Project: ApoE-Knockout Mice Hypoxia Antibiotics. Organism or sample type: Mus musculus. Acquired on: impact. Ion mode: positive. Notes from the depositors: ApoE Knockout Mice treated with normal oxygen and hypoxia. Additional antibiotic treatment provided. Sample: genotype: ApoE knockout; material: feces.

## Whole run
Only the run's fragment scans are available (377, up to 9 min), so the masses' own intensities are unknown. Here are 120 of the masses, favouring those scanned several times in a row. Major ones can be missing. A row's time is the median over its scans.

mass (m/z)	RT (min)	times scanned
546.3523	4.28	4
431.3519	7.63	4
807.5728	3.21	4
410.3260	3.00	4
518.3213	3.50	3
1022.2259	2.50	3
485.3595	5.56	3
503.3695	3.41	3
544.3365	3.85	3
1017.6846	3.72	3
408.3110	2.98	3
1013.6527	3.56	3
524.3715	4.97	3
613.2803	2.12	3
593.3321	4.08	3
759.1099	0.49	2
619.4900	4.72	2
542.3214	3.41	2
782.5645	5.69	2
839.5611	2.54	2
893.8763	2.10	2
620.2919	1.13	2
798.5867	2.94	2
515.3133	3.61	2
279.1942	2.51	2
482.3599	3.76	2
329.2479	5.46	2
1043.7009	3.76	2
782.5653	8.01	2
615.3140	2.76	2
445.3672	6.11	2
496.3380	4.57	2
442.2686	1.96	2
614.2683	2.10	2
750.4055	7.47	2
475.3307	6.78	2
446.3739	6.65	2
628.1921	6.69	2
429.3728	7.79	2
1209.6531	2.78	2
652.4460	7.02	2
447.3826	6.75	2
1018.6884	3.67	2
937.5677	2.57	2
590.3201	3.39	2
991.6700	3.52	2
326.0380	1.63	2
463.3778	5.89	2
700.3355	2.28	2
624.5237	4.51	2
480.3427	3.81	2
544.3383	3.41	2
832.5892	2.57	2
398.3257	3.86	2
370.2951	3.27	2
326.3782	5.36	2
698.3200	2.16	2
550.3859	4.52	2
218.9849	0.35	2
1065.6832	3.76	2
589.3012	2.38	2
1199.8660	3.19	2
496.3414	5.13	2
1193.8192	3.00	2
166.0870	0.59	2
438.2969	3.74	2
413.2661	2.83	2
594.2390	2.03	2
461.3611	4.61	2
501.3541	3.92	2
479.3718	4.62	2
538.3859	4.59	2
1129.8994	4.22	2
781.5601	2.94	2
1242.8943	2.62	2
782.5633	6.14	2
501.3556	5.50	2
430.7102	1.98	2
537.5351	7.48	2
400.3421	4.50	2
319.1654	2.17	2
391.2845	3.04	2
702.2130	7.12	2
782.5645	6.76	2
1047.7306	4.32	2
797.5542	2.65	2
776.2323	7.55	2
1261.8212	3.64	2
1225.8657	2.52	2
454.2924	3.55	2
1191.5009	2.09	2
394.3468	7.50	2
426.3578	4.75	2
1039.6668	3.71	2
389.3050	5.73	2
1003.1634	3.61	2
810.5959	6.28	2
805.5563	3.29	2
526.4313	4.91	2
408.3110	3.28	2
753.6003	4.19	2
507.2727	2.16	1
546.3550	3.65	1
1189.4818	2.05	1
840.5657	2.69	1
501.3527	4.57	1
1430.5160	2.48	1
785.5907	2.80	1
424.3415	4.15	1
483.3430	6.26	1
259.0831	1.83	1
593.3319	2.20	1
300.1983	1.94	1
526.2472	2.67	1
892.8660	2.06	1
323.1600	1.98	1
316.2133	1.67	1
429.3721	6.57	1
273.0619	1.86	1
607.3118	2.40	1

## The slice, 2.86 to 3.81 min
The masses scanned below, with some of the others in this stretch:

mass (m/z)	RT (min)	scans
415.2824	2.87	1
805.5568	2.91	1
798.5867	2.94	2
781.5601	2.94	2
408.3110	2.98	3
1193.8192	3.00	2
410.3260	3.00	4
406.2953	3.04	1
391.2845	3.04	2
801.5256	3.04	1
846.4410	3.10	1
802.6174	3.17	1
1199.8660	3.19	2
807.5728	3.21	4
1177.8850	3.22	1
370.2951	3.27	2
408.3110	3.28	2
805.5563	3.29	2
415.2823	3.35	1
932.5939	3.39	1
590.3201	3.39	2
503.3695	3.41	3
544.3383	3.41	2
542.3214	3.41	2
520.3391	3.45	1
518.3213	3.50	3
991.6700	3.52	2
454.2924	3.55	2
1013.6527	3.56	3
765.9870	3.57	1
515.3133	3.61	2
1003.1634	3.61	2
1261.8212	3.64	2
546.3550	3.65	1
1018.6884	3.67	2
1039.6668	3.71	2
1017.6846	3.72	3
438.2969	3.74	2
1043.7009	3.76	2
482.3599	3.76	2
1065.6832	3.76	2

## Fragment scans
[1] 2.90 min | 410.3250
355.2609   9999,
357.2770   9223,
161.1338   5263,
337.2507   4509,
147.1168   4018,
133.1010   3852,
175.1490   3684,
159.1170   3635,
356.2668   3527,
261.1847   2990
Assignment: Ion formula C24H44NO4+; adduct and structure open.

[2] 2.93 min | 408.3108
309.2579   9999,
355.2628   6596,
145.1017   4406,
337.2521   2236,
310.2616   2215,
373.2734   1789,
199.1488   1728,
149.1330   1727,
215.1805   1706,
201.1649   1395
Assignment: [M+NH4]+ of C24H38O4; best candidate, uncertain: 12-Ketolithocholic acid, CC(CCC(=O)O)C1CCC2C3CCC4CC(O)CCC4(C)C3CC(=O)C12C. (p = 0.57).
Possible structures for C24H38O4 [M+NH4]+ (probability):
12-Ketolithocholic acid, CC(CCC(=O)O)C1CCC2C3CCC4CC(O)CCC4(C)C3CC(=O)C12C (57%)
7beta-Hydroxy-12-oxo-5beta-cholan-24-oic Acid, CC(CCC(=O)O)C1CCC2C3C(O)CC4CCCCC4(C)C3CC(=O)C12C (7%)
3a,7k-chenodeoxy-cholic-acid, CC(CCC(=O)O)C1CCC2C3C(=O)CC4CC(O)CCC4(C)C3CCC12C (6%)
other (30%)
Assigned peaks:
145.1017 C11H13+
149.1330 C11H17+
199.1488 C15H19+
201.1649 C15H21+
215.1805 C16H23+ (loss of C8H19NO4)
309.2579 C23H33+
337.2521 C24H33O+
355.2628 C24H35O2+ (loss of 2 H2O + NH3)
373.2734 C24H37O3+ (loss of H2O + NH3)

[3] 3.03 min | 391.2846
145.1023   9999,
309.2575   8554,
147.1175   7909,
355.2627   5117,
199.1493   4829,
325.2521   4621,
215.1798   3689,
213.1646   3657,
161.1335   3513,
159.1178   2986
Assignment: Comes out with scan 2, and the two masses fit one molecule, C24H38O4, as [M+NH4]+ there and [M+H]+ here. Tentative: 12-Ketolithocholic acid (C24H38O4, [M+H]+), CC(CCC(=O)O)C1CCC2C3CCC4CC(O)CCC4(C)C3CC(=O)C12C, or a close isomer.
Assigned peaks:
145.1023 C11H13+
147.1175 C11H15+
159.1178 C12H15+
161.1335 C12H17+
199.1493 C15H19+ (loss of C9H20O4)
213.1646 C16H21+ (loss of C8H18O4)
215.1798 C16H23+ (loss of C8H16O4)
309.2575 C23H33+
355.2627 C24H35O2+ (loss of 2 H2O)

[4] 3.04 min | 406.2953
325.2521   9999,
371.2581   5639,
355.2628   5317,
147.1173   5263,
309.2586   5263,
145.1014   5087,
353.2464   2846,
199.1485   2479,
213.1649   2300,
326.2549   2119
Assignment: Ion C24H40NO4+, likely [M+NH4]+ of C24H36O4; structure open. (p = 0.87).
Possible structures (probability):
3,12-Diketocholanic acid, CC(CCC(=O)O)C1CCC2C3CCC4CC(=O)CCC4(C)C3CC(=O)C12C as [M+NH4]+ (49%)
CC(CCC(N)=O)C1CCC2C3C(O)CC4CC(O)CCC4(C)C3CC(=O)C12C as [M+H]+ (4%)
7,12-Dioxo-5beta-cholan-24-oic acid, CC(CCC(=O)O)C1CCC2C3C(=O)CC4CCCCC4(C)C3CC(=O)C12C as [M+NH4]+ (3%)
other (44%)
Assigned peaks:
145.1014 C11H13+
147.1173 C11H15+
199.1485 C15H19+
213.1649 C16H21+ (loss of C8H19NO4)
309.2586 C23H33+
325.2521 C23H33O+
353.2464 C24H33O2+ (loss of 2 H2O + NH3)
371.2581 C24H35O3+ (loss of H2O + NH3)

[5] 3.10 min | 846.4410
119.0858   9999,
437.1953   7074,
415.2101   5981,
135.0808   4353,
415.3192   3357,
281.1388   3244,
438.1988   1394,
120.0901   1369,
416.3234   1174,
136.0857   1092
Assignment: Tentative composition C48H64NO12+. Another ion of the same compound would help confirm this. (p = 0.71).
Assigned peaks:
119.0858 C9H11+
135.0808 C9H11O+
281.1388 C15H21O5+
415.2101 C24H31O6+
415.3192 C27H43O3+
437.1953 C26H29O6+

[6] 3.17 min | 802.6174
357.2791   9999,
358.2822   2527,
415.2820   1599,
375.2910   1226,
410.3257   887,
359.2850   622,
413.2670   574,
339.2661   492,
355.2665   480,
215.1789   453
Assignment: Tentatively Deoxycholic acid, CC(CCC(=O)O)C1CCC2C3CCC4CC(O)CCC4(C)C3CC(O)C12C or a related isomer (C24H40O4, [2M+NH4]+). Another ion of the same compound would help confirm this. (p = 0.50).
Assigned peaks:
215.1789 C16H23+
355.2665 C24H35O2+
357.2791 C24H37O2+
375.2910 C24H39O3+
410.3257 C24H44NO4+
413.2670 C26H37O4+

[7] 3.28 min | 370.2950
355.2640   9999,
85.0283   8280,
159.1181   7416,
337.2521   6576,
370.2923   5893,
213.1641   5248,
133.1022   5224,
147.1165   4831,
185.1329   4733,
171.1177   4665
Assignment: Fragments with one fitting formula: 159.1181 C12H15+, 133.1022 C10H13+, 85.0283 C4H5O2+.

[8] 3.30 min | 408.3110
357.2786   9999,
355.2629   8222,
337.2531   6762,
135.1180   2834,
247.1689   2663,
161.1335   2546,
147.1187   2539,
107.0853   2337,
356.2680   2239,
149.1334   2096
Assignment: Ion formula C24H42NO4+; adduct and structure open. (p = 1.00).
Assigned peaks:
107.0853 C8H11+
135.1180 C10H15+
149.1334 C11H17+
161.1335 C12H17+
247.1689 C16H23O2+ (loss of C8H19NO2)
337.2531 C24H33O+
355.2629 C24H35O2+ (loss of 2 H2O + NH3)

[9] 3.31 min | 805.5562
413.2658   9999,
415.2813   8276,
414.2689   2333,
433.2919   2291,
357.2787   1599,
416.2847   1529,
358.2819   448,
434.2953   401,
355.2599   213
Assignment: Tentative composition C48H78NaO8+. Another ion of the same compound would help confirm this. (p = 0.70).
Assigned peaks:
413.2658 C24H38NaO4+
415.2813 C24H40NaO4+

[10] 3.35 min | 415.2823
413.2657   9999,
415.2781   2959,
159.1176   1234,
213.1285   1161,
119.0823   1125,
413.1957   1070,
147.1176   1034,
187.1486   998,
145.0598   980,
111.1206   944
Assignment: Tentative composition C24H40NaO4+. This scan alone may not settle the call.

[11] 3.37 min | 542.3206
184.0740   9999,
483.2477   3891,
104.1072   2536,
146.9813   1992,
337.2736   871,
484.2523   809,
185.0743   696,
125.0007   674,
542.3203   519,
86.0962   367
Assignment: Tentative composition C26H50NNaO7P+. (p = 0.87).
Assigned peaks:
104.1072 C5H14NO+
146.9813 C2H5NaO4P+
483.2477 C23H41NaO7P+ (loss of C3H9N)
542.3203 precursor

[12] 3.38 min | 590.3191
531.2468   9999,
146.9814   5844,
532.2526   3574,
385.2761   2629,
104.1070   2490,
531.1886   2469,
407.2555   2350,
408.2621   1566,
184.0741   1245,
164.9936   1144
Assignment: A weak lead: LPC 22:6, C30H50NO7P, [M+Na]+. (p = 0.59).
Assigned peaks:
104.1070 C5H14NO+
146.9814 C2H5NaO4P+
164.9936 C2H7NaO5P+
385.2761 C25H37O3+
408.2621 C21H40NNaO3P+ (loss of C9H10O4)
531.2468 C27H41NaO7P+ (loss of C3H9N)

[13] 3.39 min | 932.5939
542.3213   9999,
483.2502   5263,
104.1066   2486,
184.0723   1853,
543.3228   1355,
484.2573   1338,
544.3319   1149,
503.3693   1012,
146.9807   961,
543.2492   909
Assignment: Fragments with one fitting formula: 104.1066 C5H14NO+.

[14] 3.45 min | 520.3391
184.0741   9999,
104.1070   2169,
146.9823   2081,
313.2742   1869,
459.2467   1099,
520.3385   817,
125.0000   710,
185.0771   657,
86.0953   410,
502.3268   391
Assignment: A weak lead: LPC 18:2, C26H50NO7P, [M+H]+. (p = 0.54).
Assigned peaks:
104.1070 C5H14NO+
125.0000 C2H6O4P+
184.0741 C5H15NO4P+
313.2742 C19H37O3+
520.3385 precursor

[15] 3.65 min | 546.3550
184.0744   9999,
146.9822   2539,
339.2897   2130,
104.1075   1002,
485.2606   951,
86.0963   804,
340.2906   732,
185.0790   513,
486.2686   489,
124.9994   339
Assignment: A weak lead: LPC 20:3, C28H52NO7P, [M+H]+. (p = 0.69).
Assigned peaks:
86.0963 C5H12N+
104.1075 C5H14NO+
184.0744 C5H15NO4P+
339.2897 C21H39O3+

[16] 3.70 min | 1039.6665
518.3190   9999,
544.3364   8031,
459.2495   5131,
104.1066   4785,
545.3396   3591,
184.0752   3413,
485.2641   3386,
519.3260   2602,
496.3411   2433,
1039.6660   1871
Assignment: Likely the lipid LPC 18:2 (C26H50NO7P, [2M+H]+). Another ion of the same compound would help confirm this. (p = 0.85).
Assigned peaks:
104.1066 C5H14NO+
184.0752 C12H10NO+
1039.6660 precursor

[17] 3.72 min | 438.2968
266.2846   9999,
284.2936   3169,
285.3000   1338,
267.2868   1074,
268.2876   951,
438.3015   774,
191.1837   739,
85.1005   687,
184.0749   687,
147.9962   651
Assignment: A weak lead: LPE O-16:1, C21H44NO6P, [M+H]+. (p = 0.59).
Assigned peaks:
85.1005 C6H13+
266.2846 C18H36N+ (loss of C3H9O6P)
284.2936 C18H38NO+ (loss of C3H7O5P)
438.3015 precursor

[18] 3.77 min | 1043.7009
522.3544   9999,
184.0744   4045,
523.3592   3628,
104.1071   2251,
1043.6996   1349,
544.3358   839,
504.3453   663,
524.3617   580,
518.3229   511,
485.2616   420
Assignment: Ion formula C52H105N2O14P2+; adduct and structure open. Much of the strong signal is not assigned to this ion.

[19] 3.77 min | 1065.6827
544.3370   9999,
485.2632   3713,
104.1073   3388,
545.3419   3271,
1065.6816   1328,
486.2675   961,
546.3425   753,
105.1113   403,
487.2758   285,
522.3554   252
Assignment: Ion formula C52H104N2NaO14P2+; adduct and structure open. Much of the strong signal is not assigned to this ion.

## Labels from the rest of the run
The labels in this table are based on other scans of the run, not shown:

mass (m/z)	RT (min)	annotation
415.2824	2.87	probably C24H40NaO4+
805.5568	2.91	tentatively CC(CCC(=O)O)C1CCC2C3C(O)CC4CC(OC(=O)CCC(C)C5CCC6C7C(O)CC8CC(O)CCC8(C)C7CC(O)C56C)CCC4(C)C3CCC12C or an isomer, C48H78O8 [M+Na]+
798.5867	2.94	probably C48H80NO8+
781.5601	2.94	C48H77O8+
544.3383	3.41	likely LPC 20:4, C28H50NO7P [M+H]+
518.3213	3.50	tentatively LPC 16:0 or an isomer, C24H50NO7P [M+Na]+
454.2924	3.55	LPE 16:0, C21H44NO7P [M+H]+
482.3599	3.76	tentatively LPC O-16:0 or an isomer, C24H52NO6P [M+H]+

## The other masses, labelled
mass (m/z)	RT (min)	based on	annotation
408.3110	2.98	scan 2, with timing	probably [M+NH4]+ of the molecule that gives 391.2845 (tentatively 12-Ketolithocholic acid or an isomer)
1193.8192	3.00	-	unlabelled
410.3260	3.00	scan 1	probably C24H44NO4+
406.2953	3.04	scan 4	probably C24H36O4 [M+NH4]+
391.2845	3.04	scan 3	tentatively 12-Ketolithocholic acid or an isomer, C24H38O4 [M+H]+
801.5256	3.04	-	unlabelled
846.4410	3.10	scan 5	tentatively C48H64NO12+
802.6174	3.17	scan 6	tentatively Deoxycholic acid or an isomer, C24H40O4 [2M+NH4]+
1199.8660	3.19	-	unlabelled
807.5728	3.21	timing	probably [2M+Na]+ of the molecule that gives 802.6174 (tentatively Deoxycholic acid or an isomer)
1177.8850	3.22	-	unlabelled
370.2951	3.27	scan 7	unlabelled
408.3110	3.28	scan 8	C24H42NO4+
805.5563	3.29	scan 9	tentatively C48H78NaO8+
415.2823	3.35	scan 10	tentatively C24H40NaO4+
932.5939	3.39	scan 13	unlabelled
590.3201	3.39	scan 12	tentatively LPC 22:6, C30H50NO7P [M+Na]+
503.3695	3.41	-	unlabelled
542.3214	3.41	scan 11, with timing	probably [M+Na]+ of the molecule that gives 520.3391 (tentatively LPC 18:2)
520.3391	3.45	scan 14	tentatively LPC 18:2, C26H50NO7P [M+H]+
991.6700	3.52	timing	probably [2M+H]+ of the molecule that gives 518.3213 (tentatively LPC 16:0 or an isomer)
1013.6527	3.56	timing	probably [2M+Na]+ of the molecule that gives 518.3213 (tentatively LPC 16:0 or an isomer)
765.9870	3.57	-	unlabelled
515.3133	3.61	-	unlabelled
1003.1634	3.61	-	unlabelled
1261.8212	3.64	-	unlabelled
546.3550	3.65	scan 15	tentatively LPC 20:3, C28H52NO7P [M+H]+
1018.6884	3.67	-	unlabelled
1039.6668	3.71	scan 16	likely LPC 18:2, C26H50NO7P [2M+H]+
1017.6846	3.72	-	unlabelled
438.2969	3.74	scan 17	tentatively LPE O-16:1, C21H44NO6P [M+H]+
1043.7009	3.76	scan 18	probably C52H105N2O14P2+ (the spectrum may be mixed)
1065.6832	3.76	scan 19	probably C52H104N2NaO14P2+ (the spectrum may be mixed)

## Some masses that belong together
- At 3.04 min, 2 masses probably come from one molecule, tentatively 12-Ketolithocholic acid or an isomer (C24H38O4): 391.2845 [M+H]+ and 408.3110 [M+NH4]+.
- At 3.17 min, 2 masses probably come from one molecule, tentatively Deoxycholic acid or an isomer (C24H40O4): 802.6174 [2M+NH4]+ and 807.5728 [2M+Na]+.
- At 3.45 min, 2 masses probably come from one molecule, tentatively LPC 18:2 (C26H50NO7P): 520.3391 [M+H]+ and 542.3214 [M+Na]+.
- At 3.50 min, 3 masses probably come from one molecule, tentatively LPC 16:0 or an isomer (C24H50NO7P): 518.3213 [M+Na]+, 991.6700 [2M+H]+ and 1013.6527 [2M+Na]+.